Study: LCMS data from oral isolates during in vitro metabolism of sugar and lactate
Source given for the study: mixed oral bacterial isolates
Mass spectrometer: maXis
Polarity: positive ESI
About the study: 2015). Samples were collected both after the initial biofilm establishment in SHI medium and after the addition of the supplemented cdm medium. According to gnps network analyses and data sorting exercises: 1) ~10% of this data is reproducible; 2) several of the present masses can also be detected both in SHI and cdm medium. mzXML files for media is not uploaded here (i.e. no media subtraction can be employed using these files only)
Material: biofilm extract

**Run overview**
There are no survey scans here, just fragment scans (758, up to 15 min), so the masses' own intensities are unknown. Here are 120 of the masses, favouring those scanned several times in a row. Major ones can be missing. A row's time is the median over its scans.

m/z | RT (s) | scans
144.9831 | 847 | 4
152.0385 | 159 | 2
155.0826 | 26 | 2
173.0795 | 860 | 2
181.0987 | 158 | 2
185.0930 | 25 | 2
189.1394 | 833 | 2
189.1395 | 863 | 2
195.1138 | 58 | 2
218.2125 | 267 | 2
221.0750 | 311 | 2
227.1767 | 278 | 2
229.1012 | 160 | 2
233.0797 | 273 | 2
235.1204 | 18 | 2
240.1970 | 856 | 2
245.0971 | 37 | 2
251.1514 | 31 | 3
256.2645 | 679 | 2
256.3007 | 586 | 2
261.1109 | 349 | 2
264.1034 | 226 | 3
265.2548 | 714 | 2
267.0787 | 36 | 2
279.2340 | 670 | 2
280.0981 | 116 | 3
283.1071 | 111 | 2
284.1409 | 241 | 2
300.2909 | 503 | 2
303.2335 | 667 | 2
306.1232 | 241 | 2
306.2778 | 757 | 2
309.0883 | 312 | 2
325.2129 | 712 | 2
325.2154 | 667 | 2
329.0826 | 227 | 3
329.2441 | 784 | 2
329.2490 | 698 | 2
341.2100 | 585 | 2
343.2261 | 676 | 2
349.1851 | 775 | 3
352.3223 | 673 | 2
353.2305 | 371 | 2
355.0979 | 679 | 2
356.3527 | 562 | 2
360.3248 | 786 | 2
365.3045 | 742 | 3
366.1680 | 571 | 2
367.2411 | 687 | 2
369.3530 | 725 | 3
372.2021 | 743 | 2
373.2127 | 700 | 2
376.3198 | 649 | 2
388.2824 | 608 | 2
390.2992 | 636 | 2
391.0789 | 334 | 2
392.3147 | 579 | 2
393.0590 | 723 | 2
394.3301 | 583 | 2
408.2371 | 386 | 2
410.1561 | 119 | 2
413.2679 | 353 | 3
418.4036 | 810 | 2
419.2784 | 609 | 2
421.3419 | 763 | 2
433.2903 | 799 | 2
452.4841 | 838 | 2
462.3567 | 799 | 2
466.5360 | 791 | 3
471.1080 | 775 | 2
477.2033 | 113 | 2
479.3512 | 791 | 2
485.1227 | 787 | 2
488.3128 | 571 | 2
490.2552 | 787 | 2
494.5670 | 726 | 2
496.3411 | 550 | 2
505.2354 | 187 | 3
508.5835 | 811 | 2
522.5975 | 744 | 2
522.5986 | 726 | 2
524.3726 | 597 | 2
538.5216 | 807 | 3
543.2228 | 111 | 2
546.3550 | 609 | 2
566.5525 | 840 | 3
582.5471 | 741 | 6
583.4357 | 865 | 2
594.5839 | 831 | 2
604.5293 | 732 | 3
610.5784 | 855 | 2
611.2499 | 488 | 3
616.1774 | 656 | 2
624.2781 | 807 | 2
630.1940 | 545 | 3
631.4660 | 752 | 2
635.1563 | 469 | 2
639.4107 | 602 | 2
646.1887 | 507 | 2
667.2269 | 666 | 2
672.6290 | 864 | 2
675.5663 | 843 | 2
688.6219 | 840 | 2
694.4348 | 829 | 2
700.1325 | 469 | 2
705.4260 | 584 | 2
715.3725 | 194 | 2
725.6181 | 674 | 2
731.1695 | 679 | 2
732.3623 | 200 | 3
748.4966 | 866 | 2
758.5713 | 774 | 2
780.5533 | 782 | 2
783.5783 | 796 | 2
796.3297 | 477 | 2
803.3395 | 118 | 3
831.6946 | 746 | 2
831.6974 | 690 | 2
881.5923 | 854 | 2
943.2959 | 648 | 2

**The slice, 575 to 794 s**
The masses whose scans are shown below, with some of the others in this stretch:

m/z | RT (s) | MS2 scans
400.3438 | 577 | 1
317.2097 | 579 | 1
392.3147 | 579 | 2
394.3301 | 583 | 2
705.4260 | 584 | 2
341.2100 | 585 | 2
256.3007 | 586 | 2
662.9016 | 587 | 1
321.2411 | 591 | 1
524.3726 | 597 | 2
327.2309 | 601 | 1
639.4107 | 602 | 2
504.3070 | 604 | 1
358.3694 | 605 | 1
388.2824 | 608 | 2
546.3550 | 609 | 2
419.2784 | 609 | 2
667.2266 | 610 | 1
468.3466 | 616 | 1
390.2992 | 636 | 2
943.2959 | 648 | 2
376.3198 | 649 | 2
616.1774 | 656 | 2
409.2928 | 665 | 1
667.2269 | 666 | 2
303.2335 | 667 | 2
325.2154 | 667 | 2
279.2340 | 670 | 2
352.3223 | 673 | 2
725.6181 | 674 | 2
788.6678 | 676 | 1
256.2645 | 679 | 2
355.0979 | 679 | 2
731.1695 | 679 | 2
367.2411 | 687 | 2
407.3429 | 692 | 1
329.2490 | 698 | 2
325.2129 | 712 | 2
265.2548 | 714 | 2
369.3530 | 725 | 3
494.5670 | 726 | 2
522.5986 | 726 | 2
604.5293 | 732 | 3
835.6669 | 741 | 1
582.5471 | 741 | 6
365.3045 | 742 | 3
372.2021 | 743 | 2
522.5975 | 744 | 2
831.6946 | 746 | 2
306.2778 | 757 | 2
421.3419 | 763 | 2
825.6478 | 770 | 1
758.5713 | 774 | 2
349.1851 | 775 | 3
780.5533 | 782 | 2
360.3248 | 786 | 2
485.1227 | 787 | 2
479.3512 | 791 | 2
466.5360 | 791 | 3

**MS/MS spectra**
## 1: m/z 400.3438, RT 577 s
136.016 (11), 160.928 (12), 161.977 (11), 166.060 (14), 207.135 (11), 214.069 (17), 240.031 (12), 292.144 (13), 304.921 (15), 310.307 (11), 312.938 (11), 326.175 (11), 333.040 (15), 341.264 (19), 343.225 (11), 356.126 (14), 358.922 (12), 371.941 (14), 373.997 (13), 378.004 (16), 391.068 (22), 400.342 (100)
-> Fragment formulas: 341.264 C20H37O4+, 207.135 C13H19O2+. Ion formula probably C23H46NO4+. Much of the strong signal is not assigned to this ion.

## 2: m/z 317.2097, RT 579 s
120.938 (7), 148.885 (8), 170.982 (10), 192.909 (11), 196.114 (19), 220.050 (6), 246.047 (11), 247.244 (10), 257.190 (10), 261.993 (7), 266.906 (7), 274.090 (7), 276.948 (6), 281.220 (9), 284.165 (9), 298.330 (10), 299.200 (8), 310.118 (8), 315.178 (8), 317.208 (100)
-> Ion formula probably C18H30NaO3+. Another ion of the same compound would help confirm this.

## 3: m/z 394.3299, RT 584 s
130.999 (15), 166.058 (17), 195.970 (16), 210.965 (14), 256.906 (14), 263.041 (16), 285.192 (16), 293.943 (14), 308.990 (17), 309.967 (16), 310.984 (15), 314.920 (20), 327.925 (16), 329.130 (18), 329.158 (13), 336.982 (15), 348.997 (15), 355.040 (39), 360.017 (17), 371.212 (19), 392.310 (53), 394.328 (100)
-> Ion formula probably C22H45NNaO3+. Another ion of the same compound would help confirm this. Much of the strong signal is not assigned to this ion.

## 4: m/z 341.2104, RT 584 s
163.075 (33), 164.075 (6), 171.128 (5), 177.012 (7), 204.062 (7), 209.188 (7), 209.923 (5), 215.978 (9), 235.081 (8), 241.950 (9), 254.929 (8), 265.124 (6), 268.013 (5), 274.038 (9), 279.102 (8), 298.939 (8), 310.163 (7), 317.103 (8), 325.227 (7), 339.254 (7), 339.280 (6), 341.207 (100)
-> Ion formula probably C22H29O3+. This scan alone may not settle the call.

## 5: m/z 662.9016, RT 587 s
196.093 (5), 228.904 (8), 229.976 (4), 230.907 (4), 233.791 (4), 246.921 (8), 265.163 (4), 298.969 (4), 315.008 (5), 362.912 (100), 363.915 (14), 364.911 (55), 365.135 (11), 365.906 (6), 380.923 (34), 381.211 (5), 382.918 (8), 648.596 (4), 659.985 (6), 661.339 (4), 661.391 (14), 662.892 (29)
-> Likely inorganic or metal-containing ion.

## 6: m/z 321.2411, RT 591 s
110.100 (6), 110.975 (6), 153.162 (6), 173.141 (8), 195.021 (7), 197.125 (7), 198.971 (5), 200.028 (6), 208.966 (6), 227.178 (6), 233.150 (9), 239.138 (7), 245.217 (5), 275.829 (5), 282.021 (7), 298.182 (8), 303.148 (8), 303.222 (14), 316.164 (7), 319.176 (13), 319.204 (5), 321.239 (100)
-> Ion formula probably C20H33O3+. This scan alone may not settle the call.

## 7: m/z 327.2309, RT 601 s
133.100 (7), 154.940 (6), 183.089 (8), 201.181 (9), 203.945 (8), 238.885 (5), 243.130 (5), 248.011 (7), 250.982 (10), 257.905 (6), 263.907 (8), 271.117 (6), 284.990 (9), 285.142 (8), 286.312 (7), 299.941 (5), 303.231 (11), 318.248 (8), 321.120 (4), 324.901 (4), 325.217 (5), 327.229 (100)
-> Composition C20H32NaO2+; not identified further. Another ion of the same compound would help confirm this.

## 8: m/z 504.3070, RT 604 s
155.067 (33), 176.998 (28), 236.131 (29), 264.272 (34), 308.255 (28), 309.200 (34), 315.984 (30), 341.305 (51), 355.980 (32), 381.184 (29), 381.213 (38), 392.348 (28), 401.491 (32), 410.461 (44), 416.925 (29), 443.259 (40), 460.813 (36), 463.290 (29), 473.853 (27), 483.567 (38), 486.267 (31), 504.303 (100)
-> Fragments: 341.305 C21H41O3+, 309.200 C16H30NaO4+, 155.067 C6H12NaO3+. A weak lead: LPE 18:0, C23H48NO7P, [M+Na]+.

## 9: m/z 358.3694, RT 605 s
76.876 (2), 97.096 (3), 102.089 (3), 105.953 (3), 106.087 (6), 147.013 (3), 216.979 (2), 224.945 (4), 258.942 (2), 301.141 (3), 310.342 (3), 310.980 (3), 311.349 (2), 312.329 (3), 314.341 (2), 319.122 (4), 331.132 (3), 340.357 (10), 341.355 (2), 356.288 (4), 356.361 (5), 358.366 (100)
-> Neutral losses: H2O to 340.357. Peaks explained: 340.357 C22H46NO+, 314.341 C20H44NO+, 106.087 C4H12NO2+, 102.089 C5H12NO+. Ion formula probably C22H48NO2+.

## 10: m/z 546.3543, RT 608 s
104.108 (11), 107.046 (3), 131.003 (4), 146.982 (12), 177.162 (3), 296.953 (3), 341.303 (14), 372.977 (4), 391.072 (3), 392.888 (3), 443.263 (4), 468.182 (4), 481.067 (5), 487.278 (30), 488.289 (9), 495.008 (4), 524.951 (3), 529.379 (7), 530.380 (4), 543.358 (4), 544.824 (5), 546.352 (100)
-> Neutral losses: C3H9N to 487.278. Fragments: 487.278 C23H45NaO7P+, 341.303 C21H41O3+, 146.982 C2H5NaO4P+. A weak lead: LPC 18:0, C26H54NO7P, [M+Na]+.

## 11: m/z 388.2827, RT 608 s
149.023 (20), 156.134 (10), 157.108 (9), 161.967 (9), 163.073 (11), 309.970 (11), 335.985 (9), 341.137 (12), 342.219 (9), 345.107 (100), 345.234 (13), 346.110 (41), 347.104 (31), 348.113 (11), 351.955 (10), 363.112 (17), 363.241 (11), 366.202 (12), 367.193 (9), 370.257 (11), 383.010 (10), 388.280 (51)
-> Ion formula probably C22H39NNaO3+. Another ion of the same compound would help confirm this. Much of the strong signal is not assigned to this ion.

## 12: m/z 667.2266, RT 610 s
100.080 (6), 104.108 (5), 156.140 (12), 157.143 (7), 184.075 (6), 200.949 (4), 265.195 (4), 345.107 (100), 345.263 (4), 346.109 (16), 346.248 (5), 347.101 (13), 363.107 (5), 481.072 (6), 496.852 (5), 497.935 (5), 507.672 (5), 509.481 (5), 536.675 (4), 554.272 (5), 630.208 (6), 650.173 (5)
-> Small ions: 156.140 C9H18NO+, 104.108 C5H14NO+.

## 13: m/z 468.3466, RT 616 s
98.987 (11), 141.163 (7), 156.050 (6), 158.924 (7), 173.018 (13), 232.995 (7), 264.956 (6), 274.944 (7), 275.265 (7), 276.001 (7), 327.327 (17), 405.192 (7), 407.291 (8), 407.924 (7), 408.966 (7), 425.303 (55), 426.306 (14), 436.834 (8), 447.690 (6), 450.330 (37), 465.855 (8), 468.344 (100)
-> Neutral losses: H2O to 450.330, C2H8NO4P to 327.327. Probably LPE O-18:0, C23H50NO6P, as [M+H]+. This scan alone may not settle the call.

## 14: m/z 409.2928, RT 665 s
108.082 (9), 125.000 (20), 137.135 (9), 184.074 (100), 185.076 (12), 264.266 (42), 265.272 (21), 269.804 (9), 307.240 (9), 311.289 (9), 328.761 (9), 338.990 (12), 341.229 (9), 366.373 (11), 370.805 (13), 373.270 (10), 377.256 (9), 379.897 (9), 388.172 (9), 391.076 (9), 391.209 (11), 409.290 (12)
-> Neutral losses: 2 H2O to 373.270. Small ions: 108.082 C7H10N+.

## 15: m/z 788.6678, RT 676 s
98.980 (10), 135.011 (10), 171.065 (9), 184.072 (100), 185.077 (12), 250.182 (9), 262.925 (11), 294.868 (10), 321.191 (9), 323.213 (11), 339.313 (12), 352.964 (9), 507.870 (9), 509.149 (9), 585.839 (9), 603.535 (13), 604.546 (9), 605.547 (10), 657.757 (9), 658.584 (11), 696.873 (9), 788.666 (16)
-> Peaks explained: 321.191 C14H30N2O4P+, 250.182 C15H24NO2+. Ion C44H91N3O6P+, likely [M+NH4]+ of C44H87N2O6P; structure open.

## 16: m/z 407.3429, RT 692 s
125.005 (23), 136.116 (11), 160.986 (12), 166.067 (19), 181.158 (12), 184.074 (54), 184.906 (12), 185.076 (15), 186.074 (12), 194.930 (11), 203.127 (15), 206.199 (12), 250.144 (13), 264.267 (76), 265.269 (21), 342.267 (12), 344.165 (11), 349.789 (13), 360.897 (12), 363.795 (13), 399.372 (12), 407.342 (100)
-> Unknown.

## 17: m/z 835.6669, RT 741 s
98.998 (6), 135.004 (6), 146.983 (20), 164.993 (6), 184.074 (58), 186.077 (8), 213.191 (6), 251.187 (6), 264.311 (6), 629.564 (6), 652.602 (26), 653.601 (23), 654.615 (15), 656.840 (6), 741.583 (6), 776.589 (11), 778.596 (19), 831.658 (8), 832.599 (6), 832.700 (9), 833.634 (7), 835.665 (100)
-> Composition C47H93N2NaO6P+; not identified further. Class: Sphingolipids. Another ion of the same compound would help confirm this.

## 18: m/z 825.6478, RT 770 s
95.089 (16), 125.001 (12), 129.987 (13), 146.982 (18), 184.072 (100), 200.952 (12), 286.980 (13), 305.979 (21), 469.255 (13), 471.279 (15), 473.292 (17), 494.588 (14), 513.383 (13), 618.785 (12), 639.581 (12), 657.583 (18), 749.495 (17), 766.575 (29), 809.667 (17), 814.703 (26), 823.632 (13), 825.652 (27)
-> Neutral losses: C3H9N to 766.575. Ion formula probably C45H91N2NaO7P+. Another ion of the same compound would help confirm this.

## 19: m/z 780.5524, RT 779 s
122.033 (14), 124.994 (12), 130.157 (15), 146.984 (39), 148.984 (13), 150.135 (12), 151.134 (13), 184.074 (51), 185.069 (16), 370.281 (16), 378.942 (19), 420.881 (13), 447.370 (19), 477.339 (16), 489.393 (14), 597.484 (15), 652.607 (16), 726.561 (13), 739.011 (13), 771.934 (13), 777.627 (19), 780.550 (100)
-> Composition C42H80NNaO8P+; not identified further. Class: Glycerophospholipids. Another ion of the same compound would help confirm this.

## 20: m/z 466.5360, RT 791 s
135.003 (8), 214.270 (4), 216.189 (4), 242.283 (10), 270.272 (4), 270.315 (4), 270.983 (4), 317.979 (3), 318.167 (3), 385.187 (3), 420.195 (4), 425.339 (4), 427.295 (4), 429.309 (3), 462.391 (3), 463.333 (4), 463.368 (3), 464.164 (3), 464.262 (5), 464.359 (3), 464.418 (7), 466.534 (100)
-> Ion formula probably C32H68N+.

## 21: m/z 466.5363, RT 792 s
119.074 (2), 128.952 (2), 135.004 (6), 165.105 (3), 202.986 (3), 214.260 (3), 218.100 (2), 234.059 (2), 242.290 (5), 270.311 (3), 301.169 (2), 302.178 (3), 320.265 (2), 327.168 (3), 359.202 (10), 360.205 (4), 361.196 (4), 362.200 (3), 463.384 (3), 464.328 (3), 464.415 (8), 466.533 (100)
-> Ion formula probably C32H68N+. This scan alone may not settle the call.

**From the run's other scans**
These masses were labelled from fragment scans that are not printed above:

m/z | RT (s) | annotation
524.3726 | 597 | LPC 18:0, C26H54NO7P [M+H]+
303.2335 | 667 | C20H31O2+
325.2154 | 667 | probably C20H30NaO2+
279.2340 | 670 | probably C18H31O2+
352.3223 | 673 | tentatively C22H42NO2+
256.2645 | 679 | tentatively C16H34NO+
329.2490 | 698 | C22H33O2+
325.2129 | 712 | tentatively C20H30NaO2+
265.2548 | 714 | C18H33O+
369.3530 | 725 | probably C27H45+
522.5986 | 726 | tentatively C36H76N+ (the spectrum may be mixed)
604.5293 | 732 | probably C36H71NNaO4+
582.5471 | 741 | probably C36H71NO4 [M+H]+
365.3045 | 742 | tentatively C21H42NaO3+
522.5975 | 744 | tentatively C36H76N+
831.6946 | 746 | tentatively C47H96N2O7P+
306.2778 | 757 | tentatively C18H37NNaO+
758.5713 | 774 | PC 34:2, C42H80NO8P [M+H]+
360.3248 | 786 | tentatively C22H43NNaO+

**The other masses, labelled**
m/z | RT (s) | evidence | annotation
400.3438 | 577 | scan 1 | tentatively C23H46NO4+ (the spectrum may be mixed)
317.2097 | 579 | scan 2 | tentatively C18H30NaO3+
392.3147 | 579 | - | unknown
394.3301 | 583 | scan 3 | tentatively C22H45NNaO3+ (the spectrum may be mixed)
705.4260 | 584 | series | probably a PEG-type polymer or detergent, in a series 44.026 Da apart in neutral mass
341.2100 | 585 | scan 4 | tentatively C22H29O3+
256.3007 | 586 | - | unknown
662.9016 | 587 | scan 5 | probably an inorganic or metal-containing ion
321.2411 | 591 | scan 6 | tentatively C20H33O3+
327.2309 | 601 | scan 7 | probably C20H32NaO2+
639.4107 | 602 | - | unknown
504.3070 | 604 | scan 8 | tentatively LPE 18:0, C23H48NO7P [M+Na]+
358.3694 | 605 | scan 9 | tentatively C22H48NO2+
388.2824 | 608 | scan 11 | tentatively C22H39NNaO3+ (the spectrum may be mixed)
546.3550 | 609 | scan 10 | tentatively LPC 18:0, C26H54NO7P [M+Na]+
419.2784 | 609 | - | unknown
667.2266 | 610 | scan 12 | unknown
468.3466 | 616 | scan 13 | likely LPE O-18:0, C23H50NO6P [M+H]+
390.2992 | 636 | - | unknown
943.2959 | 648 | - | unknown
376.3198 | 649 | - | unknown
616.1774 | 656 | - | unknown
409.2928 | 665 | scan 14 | unknown
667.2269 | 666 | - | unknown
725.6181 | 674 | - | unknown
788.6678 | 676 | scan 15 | probably C44H87N2O6P [M+NH4]+
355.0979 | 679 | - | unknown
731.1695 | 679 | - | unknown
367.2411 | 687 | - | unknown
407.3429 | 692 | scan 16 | unknown
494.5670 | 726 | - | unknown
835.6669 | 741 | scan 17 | probably C47H93N2NaO6P+
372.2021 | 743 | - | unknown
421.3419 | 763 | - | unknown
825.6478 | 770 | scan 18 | tentatively C45H91N2NaO7P+
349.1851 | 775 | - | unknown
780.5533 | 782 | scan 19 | probably C42H80NNaO8P+
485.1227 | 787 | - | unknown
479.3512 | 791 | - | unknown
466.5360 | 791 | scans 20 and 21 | tentatively C32H68N+